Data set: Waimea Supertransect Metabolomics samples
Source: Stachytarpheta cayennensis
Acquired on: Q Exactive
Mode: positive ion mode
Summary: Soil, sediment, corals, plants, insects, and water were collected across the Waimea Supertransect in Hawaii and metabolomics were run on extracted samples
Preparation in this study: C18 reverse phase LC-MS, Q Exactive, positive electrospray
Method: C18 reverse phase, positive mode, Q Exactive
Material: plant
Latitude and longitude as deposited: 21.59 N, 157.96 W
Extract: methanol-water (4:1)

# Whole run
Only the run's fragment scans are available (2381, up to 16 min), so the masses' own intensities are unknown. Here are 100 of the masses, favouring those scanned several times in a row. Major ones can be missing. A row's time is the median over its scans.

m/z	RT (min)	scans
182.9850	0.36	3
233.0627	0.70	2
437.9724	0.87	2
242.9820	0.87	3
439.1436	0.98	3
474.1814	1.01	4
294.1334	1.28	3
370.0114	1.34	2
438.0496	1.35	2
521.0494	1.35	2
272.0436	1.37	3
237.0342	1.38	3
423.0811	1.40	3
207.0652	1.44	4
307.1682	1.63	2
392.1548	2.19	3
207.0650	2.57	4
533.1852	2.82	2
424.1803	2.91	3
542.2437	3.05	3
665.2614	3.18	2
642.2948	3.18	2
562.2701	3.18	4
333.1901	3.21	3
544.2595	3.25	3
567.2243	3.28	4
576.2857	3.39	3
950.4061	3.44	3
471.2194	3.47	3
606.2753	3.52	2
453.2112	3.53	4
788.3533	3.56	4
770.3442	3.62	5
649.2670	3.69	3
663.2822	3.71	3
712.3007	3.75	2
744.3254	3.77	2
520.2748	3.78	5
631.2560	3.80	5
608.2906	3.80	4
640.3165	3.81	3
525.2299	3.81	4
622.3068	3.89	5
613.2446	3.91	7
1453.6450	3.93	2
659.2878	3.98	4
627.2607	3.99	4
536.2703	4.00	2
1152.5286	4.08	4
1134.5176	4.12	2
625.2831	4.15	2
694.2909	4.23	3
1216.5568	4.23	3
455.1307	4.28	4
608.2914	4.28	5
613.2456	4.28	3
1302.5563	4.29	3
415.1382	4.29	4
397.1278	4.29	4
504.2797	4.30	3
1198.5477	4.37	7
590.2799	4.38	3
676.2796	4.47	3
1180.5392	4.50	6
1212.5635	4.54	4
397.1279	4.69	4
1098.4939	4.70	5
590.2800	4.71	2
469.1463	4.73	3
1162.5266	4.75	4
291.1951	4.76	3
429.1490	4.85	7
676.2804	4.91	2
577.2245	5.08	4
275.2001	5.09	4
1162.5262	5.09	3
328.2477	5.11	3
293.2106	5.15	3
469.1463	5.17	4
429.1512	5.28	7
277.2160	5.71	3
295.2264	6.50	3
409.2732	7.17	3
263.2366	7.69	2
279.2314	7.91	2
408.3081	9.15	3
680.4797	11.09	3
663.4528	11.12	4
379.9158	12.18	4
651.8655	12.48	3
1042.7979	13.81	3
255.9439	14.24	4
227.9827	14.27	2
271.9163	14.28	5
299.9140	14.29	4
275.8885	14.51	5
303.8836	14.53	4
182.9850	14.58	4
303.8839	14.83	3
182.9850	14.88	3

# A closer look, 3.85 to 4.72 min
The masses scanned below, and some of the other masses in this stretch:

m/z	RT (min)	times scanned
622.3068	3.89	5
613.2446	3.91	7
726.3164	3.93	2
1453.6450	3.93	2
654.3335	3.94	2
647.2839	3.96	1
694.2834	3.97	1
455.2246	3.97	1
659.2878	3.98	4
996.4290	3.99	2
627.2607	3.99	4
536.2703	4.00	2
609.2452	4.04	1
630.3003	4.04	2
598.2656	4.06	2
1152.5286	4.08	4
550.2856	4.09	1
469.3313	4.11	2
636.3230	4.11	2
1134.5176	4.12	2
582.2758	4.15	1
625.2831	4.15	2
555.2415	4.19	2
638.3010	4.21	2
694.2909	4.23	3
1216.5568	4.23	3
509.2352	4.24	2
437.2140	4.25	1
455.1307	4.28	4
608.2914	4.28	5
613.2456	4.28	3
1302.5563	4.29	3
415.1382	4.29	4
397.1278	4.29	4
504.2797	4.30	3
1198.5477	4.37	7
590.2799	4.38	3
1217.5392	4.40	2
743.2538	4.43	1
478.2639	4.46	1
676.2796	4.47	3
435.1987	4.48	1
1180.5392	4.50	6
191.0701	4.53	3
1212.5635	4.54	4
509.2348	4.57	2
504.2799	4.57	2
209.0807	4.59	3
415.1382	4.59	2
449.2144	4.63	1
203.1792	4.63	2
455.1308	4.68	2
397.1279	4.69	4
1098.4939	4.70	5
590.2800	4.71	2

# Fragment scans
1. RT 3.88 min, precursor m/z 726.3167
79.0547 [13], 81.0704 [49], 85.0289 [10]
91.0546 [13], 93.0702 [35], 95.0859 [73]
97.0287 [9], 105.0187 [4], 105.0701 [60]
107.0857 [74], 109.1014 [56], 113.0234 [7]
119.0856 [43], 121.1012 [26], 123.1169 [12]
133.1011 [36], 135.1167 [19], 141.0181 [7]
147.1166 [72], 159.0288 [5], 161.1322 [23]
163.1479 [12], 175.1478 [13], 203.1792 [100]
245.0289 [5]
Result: Formula C31H48O18 ([M+NH4]+), rings plus double bonds: 8. No structure assigned.
Annotated peaks: m/z 245.0289 C9H9O8+; m/z 203.1792 C15H23+; m/z 175.1478 C13H19+; m/z 163.1479 C12H19+; m/z 161.1322 C12H17+; m/z 159.0288 C6H7O5+; m/z 147.1166 C11H15+; m/z 141.0181 C6H5O4+; m/z 135.1167 C10H15+; m/z 133.1011 C10H13+; m/z 123.1169 C9H15+; m/z 121.1012 C9H13+; m/z 119.0856 C9H11+; m/z 113.0234 C5H5O3+; m/z 109.1014 C8H13+; m/z 107.0857 C8H11+; m/z 105.0701 C8H9+; m/z 105.0187 C3H5O4+; m/z 97.0287 C5H5O2+; m/z 95.0859 C7H11+; m/z 93.0702 C7H9+; m/z 91.0546 C7H7+; m/z 85.0289 C4H5O2+; m/z 81.0704 C6H9+; m/z 79.0547 C6H7+

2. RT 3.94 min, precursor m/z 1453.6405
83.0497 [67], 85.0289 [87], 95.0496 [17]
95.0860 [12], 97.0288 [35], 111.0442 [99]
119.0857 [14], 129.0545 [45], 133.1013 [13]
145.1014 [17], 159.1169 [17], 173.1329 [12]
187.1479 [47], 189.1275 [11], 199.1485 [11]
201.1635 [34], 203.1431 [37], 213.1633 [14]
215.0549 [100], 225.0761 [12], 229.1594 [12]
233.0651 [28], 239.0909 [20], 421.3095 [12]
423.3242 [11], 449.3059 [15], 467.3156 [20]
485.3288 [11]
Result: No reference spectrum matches. Formula: undetermined. Low-mass fragments fit 173.1329 C13H17+, 159.1169 C12H15+, 145.1014 C11H13+, 133.1013 C10H13+, 129.0545 C6H9O3+, 119.0857 C9H11+, 111.0442 C6H7O2+, 97.0288 C5H5O2+, 95.0860 C7H11+, 95.0496 C6H7O+, 85.0289 C4H5O2+, 83.0497 C5H7O+.

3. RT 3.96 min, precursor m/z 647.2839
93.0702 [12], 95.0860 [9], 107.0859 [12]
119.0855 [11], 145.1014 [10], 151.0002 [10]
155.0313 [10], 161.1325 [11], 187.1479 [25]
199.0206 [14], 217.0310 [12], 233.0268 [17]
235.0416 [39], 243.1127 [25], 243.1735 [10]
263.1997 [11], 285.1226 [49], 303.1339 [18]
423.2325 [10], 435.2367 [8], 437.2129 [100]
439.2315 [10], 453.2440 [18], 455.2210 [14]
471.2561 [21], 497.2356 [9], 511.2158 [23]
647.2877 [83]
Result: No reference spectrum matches. Formula: undetermined. Low-mass fragments fit 161.1325 C12H17+, 145.1014 C11H13+, 119.0855 C9H11+, 107.0859 C8H11+, 95.0860 C7H11+, 93.0702 C7H9+.

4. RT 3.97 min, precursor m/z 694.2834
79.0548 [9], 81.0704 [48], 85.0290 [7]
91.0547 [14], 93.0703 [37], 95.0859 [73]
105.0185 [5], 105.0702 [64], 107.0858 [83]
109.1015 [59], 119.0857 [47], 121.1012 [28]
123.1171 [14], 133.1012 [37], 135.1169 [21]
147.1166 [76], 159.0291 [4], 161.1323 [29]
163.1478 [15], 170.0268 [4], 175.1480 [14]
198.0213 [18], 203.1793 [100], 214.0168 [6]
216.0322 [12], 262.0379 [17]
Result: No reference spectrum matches. Formula: undetermined. Low-mass fragments fit 163.1478 C12H19+, 161.1323 C12H17+, 147.1166 C11H15+, 135.1169 C10H15+, 133.1012 C10H13+, 123.1171 C9H15+, 121.1012 C9H13+, 119.0857 C9H11+, 109.1015 C8H13+, 107.0858 C8H11+, 105.0702 C8H9+, 95.0859 C7H11+, 93.0703 C7H9+, 91.0547 C7H7+, 85.0290 C4H5O2+, 81.0704 C6H9+, 79.0548 C6H7+.

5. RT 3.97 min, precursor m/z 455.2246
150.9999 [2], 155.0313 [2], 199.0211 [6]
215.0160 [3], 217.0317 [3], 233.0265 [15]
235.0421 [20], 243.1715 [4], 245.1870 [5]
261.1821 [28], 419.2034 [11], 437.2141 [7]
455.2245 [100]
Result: C21H36NaO9+; most likely C21H36O9 as [M+Na]+. No structure assigned. Estimated probability 0.97.
Annotated peaks: m/z 455.2245 C21H36NaO9+ precursor; m/z 437.2141 C21H34NaO8+ (H2O lost); m/z 261.1821 C15H26NaO2+ (C6H10O7 lost); m/z 245.1870 C15H26NaO+; m/z 243.1715 C15H24NaO+; m/z 235.0421 C6H12NaO8+; m/z 233.0265 C6H10NaO8+; m/z 217.0317 C6H10NaO7+; m/z 215.0160 C6H8NaO7+; m/z 199.0211 C6H8NaO6+; m/z 155.0313 C5H8NaO4+; m/z 150.9999 C5H4NaO4+

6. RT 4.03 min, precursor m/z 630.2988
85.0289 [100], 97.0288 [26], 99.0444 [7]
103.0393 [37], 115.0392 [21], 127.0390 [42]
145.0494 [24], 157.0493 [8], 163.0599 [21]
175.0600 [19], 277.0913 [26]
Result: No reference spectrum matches. Formula: undetermined. Low-mass fragments fit 127.0390 C6H7O3+, 115.0392 C5H7O3+, 103.0393 C4H7O3+, 99.0444 C5H7O2+, 97.0288 C5H5O2+, 85.0289 C4H5O2+.

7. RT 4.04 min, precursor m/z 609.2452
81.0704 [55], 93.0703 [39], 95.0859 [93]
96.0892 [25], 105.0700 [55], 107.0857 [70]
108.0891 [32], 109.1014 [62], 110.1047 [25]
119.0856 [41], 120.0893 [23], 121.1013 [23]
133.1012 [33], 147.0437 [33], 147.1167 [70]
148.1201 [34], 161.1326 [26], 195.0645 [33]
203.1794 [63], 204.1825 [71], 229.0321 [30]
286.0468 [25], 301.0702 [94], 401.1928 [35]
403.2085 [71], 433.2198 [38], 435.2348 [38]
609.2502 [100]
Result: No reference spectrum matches. Ranked ion formulas (unconfirmed): C35H38NaO8+, score 0.25. Low-mass fragments fit 161.1326 C12H17+, 147.1167 C11H15+, 133.1012 C10H13+, 121.1013 C9H13+, 119.0856 C9H11+, 109.1014 C8H13+, 107.0857 C8H11+, 105.0700 C8H9+, 95.0859 C7H11+, 93.0703 C7H9+, 81.0704 C6H9+.

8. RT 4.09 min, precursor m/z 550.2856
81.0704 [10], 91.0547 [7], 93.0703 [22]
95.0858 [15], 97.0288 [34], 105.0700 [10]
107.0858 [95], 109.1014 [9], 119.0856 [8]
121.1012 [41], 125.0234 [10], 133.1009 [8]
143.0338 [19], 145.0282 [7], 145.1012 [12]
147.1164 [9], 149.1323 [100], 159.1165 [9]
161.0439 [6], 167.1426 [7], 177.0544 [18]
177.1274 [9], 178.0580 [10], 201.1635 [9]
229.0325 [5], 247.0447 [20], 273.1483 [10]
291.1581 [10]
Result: C25H44NO12+; most likely C25H40O12 as [M+NH4]+. No structure assigned. Estimated probability 0.94.
Annotated peaks: m/z 273.1483 C17H21O3+; m/z 247.0447 C9H11O8+; m/z 201.1635 C15H21+; m/z 177.1274 C12H17O+; m/z 177.0544 C10H9O3+; m/z 167.1426 C11H19O+; m/z 161.0439 C6H9O5+; m/z 159.1165 C12H15+; m/z 149.1323 C11H17+; m/z 147.1164 C11H15+; m/z 145.1012 C11H13+; m/z 145.0282 C9H5O2+; m/z 143.0338 C6H7O4+; m/z 133.1009 C10H13+; m/z 125.0234 C6H5O3+; m/z 121.1012 C9H13+; m/z 119.0856 C9H11+; m/z 109.1014 C8H13+; m/z 107.0858 C8H11+; m/z 105.0700 C8H9+; m/z 97.0288 C5H5O2+; m/z 95.0858 C7H11+; m/z 93.0703 C7H9+; m/z 91.0547 C7H7+; m/z 81.0704 C6H9+

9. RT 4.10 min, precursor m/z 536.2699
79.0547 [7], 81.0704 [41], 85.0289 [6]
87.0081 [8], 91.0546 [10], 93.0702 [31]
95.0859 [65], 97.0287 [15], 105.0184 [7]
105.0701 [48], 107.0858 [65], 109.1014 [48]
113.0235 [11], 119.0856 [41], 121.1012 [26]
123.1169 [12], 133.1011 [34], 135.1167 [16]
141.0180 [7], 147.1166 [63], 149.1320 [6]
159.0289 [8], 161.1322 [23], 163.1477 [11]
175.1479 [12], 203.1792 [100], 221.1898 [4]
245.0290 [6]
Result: C24H42NO12+; most likely C24H38O12 as [M+NH4]+. No structure assigned. Estimated probability 0.92.
Annotated peaks: m/z 245.0290 C9H9O8+; m/z 221.1898 C15H25O+; m/z 203.1792 C15H23+; m/z 175.1479 C13H19+; m/z 163.1477 C12H19+; m/z 161.1322 C12H17+; m/z 159.0289 C6H7O5+; m/z 149.1320 C11H17+; m/z 147.1166 C11H15+; m/z 141.0180 C6H5O4+; m/z 135.1167 C10H15+; m/z 133.1011 C10H13+; m/z 123.1169 C9H15+; m/z 121.1012 C9H13+; m/z 119.0856 C9H11+; m/z 113.0235 C5H5O3+; m/z 109.1014 C8H13+; m/z 107.0858 C8H11+; m/z 105.0701 C8H9+; m/z 105.0184 C3H5O4+; m/z 97.0287 C5H5O2+; m/z 95.0859 C7H11+; m/z 93.0702 C7H9+; m/z 91.0546 C7H7+; m/z 87.0081 C3H3O3+; m/z 85.0289 C4H5O2+; m/z 81.0704 C6H9+; m/z 79.0547 C6H7+

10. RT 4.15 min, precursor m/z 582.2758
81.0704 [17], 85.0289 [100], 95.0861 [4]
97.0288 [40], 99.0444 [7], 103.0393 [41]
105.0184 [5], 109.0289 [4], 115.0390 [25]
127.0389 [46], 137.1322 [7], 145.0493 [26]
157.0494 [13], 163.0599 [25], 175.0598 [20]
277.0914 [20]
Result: C25H44NO14+; most likely C25H40O14 as [M+NH4]+. No structure assigned. Estimated probability 0.98.
Annotated peaks: m/z 277.0914 C11H17O8+; m/z 175.0598 C7H11O5+; m/z 163.0599 C6H11O5+; m/z 157.0494 C7H9O4+; m/z 145.0493 C6H9O4+; m/z 137.1322 C10H17+; m/z 127.0389 C6H7O3+; m/z 115.0390 C5H7O3+; m/z 109.0289 C6H5O2+; m/z 105.0184 C3H5O4+; m/z 103.0393 C4H7O3+; m/z 99.0444 C5H7O2+; m/z 97.0288 C5H5O2+; m/z 95.0861 C7H11+; m/z 85.0289 C4H5O2+; m/z 81.0704 C6H9+

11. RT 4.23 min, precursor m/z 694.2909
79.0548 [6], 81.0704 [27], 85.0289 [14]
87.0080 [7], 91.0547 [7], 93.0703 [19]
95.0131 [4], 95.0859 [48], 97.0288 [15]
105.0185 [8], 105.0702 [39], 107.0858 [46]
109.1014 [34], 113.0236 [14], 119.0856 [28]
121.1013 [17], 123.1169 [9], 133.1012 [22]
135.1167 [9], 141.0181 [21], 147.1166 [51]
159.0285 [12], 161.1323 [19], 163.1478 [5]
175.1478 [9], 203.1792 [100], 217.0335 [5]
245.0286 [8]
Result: Best ion formula, uncertain: C30H48NO17+. Another ion of the same compound would help confirm this. Estimated probability 0.69.
Annotated peaks: m/z 245.0286 C9H9O8+; m/z 203.1792 C15H23+; m/z 175.1478 C13H19+; m/z 163.1478 C12H19+; m/z 161.1323 C12H17+; m/z 159.0285 C6H7O5+; m/z 147.1166 C11H15+; m/z 141.0181 C6H5O4+; m/z 135.1167 C10H15+; m/z 133.1012 C10H13+; m/z 123.1169 C9H15+; m/z 121.1013 C9H13+; m/z 119.0856 C9H11+; m/z 113.0236 C5H5O3+; m/z 109.1014 C8H13+; m/z 107.0858 C8H11+; m/z 105.0702 C8H9+; m/z 105.0185 C3H5O4+; m/z 97.0288 C5H5O2+; m/z 95.0859 C7H11+; m/z 95.0131 C5H3O2+; m/z 93.0703 C7H9+; m/z 91.0547 C7H7+; m/z 87.0080 C3H3O3+; m/z 85.0289 C4H5O2+; m/z 81.0704 C6H9+; m/z 79.0548 C6H7+

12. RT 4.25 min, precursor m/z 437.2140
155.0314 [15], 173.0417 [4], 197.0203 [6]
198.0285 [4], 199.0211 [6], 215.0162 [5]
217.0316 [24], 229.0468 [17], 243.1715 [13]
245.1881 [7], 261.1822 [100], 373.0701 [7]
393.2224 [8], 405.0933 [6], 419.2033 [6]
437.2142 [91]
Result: C21H34NaO8+; most likely C21H34O8 as [M+Na]+. No structure assigned. Estimated probability 0.98.
Annotated peaks: m/z 437.2142 C21H34NaO8+ precursor; m/z 419.2033 C21H32NaO7+ (H2O lost); m/z 261.1822 C15H26NaO2+ (C6H8O6 lost); m/z 245.1881 C15H26NaO+ (C6H8O7 lost); m/z 243.1715 C15H24NaO+ (C6H10O7 lost); m/z 217.0316 C6H10NaO7+; m/z 215.0162 C6H8NaO7+; m/z 199.0211 C6H8NaO6+; m/z 173.0417 C5H10NaO5+; m/z 155.0314 C5H8NaO4+

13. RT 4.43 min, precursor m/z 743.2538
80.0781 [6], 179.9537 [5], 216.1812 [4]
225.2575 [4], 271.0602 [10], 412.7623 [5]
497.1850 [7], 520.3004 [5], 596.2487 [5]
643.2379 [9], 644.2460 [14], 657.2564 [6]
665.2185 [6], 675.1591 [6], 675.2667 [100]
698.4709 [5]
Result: Best ion formula, uncertain: C36H40N4NaO12+. Another ion of the same compound would help confirm this. Estimated probability 0.53.
Annotated peaks: m/z 657.2564 C35H37N4O9+ (CH3NaO3 lost); m/z 643.2379 C32H36N4NaO9+ (C4H4O3 lost)

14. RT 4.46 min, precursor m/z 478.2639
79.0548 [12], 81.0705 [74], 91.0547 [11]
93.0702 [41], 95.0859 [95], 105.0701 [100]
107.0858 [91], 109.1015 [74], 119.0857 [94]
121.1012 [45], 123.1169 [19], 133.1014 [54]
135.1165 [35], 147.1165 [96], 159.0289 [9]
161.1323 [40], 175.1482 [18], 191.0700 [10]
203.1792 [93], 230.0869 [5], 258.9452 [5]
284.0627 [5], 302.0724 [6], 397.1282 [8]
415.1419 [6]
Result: Best ion formula, uncertain: C22H40NO10+. Estimated probability 0.50.
Annotated peaks: m/z 230.0869 C6H16NO8+; m/z 203.1792 C15H23+; m/z 191.0700 C11H11O3+; m/z 175.1482 C13H19+; m/z 161.1323 C12H17+; m/z 159.0289 C6H7O5+; m/z 147.1165 C11H15+; m/z 135.1165 C10H15+; m/z 133.1014 C10H13+; m/z 123.1169 C9H15+; m/z 121.1012 C9H13+; m/z 119.0857 C9H11+; m/z 109.1015 C8H13+; m/z 107.0858 C8H11+; m/z 105.0701 C8H9+; m/z 95.0859 C7H11+; m/z 93.0702 C7H9+; m/z 91.0547 C7H7+; m/z 81.0705 C6H9+; m/z 79.0548 C6H7+

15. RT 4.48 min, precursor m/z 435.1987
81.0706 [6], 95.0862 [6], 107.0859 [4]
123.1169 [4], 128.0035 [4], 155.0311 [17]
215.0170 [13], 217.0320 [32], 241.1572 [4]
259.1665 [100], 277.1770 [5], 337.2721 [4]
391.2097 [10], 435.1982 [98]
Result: C21H32NaO8+; most likely C21H32O8 as [M+Na]+. No structure assigned. Estimated probability 0.95.
Annotated peaks: m/z 435.1982 C21H32NaO8+ precursor; m/z 391.2097 C20H32NaO6+ (CO2 lost); m/z 277.1770 C15H26NaO3+ (C6H6O5 lost); m/z 259.1665 C15H24NaO2+ (C6H8O6 lost); m/z 241.1572 C15H22NaO+ (C6H10O7 lost); m/z 217.0320 C6H10NaO7+; m/z 215.0170 C6H8NaO7+; m/z 155.0311 C5H8NaO4+; m/z 123.1169 C9H15+; m/z 107.0859 C8H11+; m/z 95.0862 C7H11+; m/z 81.0706 C6H9+

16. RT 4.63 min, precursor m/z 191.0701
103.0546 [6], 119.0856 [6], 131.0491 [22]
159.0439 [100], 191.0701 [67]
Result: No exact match. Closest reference: Sinapyl alcohol, COc1cc(C=CCO)cc(OC)c1O ([M+H-H2O]+ 193.0859), shifted by -2.0157 (-H2). (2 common, 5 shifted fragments) That gives C11H11O3+. The link is tentative.
Annotated peaks: m/z 191.0701 C11H11O3+ precursor; m/z 159.0439 C10H7O2+ (CH4O lost); m/z 131.0491 C9H7O+ (C2H4O2 lost); m/z 119.0856 C9H11+ (C2O3 lost); m/z 103.0546 C8H7+ (C3H4O3 lost)

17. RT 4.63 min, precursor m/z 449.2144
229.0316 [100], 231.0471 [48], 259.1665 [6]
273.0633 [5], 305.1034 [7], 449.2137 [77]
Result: C22H34NaO8+; most likely C22H34O8 as [M+Na]+. No structure assigned. Estimated probability 0.94.
Annotated peaks: m/z 449.2137 C22H34NaO8+ precursor; m/z 259.1665 C15H24NaO2+ (C7H10O6 lost); m/z 231.0471 C7H12NaO7+; m/z 229.0316 C7H10NaO7+

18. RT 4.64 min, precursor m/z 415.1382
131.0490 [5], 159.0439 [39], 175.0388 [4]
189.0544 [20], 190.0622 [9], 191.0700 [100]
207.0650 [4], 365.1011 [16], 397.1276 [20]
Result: Composition C22H23O8+; not identified further. Estimated probability 1.00.
Annotated peaks: m/z 397.1276 C22H21O7+ (H2O lost); m/z 207.0650 C11H11O4+; m/z 191.0700 C11H11O3+; m/z 189.0544 C11H9O3+; m/z 175.0388 C10H7O3+; m/z 159.0439 C10H7O2+; m/z 131.0490 C9H7O+

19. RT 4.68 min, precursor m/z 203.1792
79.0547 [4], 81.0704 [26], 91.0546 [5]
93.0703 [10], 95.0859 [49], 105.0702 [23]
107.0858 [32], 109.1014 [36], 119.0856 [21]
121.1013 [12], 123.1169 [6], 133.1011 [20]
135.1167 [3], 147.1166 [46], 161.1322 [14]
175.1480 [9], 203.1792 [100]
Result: Composition C15H23+; not identified further. Estimated probability 1.00.
Annotated peaks: m/z 203.1792 C15H23+ precursor; m/z 175.1480 C13H19+ (C2H4 lost); m/z 161.1322 C12H17+ (C3H6 lost); m/z 147.1166 C11H15+ (C4H8 lost); m/z 135.1167 C10H15+ (C5H8 lost); m/z 133.1011 C10H13+ (C5H10 lost); m/z 123.1169 C9H15+ (C6H8 lost); m/z 121.1013 C9H13+ (C6H10 lost); m/z 119.0856 C9H11+ (C6H12 lost); m/z 109.1014 C8H13+ (C7H10 lost); m/z 107.0858 C8H11+ (C7H12 lost); m/z 105.0702 C8H9+ (C7H14 lost); m/z 95.0859 C7H11+ (C8H12 lost); m/z 93.0703 C7H9+ (C8H14 lost); m/z 91.0546 C7H7+ (C8H16 lost); m/z 81.0704 C6H9+ (C9H14 lost); m/z 79.0547 C6H7+ (C9H16 lost)

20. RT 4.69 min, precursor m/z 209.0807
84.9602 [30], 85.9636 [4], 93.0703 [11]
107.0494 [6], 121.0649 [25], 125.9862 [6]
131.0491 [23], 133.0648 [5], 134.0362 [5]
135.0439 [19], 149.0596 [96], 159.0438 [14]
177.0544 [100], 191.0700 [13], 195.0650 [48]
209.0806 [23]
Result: Composition C11H13O4+; not identified further. Estimated probability 1.00.
Annotated peaks: m/z 209.0806 C11H13O4+ precursor; m/z 195.0650 C10H11O4+ (CH2 lost); m/z 191.0700 C11H11O3+ (H2O lost); m/z 177.0544 C10H9O3+ (CH4O lost); m/z 159.0438 C10H7O2+; m/z 149.0596 C9H9O2+ (C2H4O2 lost); m/z 135.0439 C8H7O2+ (C3H6O2 lost); m/z 133.0648 C9H9O+ (C2H4O3 lost); m/z 131.0491 C9H7O+ (C2H6O3 lost); m/z 121.0649 C8H9O+ (C3H4O3 lost); m/z 107.0494 C7H7O+ (C4H6O3 lost); m/z 93.0703 C7H9+ (C4H4O4 lost)

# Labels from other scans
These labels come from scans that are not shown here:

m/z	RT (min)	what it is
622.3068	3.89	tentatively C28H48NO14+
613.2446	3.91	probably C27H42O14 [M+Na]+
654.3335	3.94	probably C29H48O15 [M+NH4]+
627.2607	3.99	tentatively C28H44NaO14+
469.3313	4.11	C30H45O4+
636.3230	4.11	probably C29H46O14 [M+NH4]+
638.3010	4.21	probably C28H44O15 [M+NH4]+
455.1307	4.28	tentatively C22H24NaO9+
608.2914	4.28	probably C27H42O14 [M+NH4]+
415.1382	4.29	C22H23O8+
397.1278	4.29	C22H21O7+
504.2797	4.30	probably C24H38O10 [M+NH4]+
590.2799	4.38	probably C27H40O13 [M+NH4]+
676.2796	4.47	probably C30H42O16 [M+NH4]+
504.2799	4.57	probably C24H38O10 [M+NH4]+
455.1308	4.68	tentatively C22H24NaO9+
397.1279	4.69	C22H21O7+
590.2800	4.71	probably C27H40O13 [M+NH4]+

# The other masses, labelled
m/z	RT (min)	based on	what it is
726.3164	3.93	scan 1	probably C31H48O18 [M+NH4]+
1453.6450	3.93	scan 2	unlabelled
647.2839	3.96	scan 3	unlabelled
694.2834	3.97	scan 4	unlabelled
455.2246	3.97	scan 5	probably C21H36O9 [M+Na]+
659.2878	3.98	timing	probably [M+Na]+ of the molecule that gives 654.3335 (C29H48O15)
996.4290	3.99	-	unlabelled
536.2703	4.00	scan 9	probably C24H38O12 [M+NH4]+
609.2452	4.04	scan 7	unlabelled
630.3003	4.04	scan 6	unlabelled
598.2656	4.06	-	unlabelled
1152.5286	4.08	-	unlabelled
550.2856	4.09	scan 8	probably C25H40O12 [M+NH4]+
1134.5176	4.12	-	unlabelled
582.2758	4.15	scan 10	probably C25H40O14 [M+NH4]+
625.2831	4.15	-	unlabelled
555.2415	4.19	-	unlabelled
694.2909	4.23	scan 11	tentatively C30H48NO17+
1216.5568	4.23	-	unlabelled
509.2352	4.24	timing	probably [M+Na]+ of the molecule that gives 504.2797 (C24H38O10)
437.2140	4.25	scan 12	probably C21H34O8 [M+Na]+
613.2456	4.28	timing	probably [M+Na]+ of the molecule that gives 608.2914 (C27H42O14)
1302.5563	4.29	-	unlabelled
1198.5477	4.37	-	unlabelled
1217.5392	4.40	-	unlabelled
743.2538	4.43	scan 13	tentatively C36H40N4NaO12+
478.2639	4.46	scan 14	tentatively C22H40NO10+
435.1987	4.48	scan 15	probably C21H32O8 [M+Na]+
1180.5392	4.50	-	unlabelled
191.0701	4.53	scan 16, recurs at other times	C11H11O3+ (perhaps background, or a peak's tail)
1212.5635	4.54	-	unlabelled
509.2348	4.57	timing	probably [M+Na]+ of the molecule that gives 504.2799 (C24H38O10)
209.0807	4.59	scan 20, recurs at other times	C11H13O4+ (perhaps background, or a peak's tail)
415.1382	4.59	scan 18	C22H23O8+
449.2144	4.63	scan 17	probably C22H34O8 [M+Na]+
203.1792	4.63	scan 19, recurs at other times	C15H23+ (perhaps background, or a peak's tail)
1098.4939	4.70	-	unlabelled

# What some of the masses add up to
- At 3.94 min, 2 masses probably come from one molecule, C29H48O15: 654.3335 [M+NH4]+ and 659.2878 [M+Na]+.
- At 4.28 min, 2 masses probably come from one molecule, C27H42O14: 608.2914 [M+NH4]+ and 613.2456 [M+Na]+.
- At 4.30 min, 2 masses probably come from one molecule, C24H38O10: 504.2797 [M+NH4]+ and 509.2352 [M+Na]+.
- At 4.57 min, 2 masses probably come from one molecule, C24H38O10: 504.2799 [M+NH4]+ and 509.2348 [M+Na]+.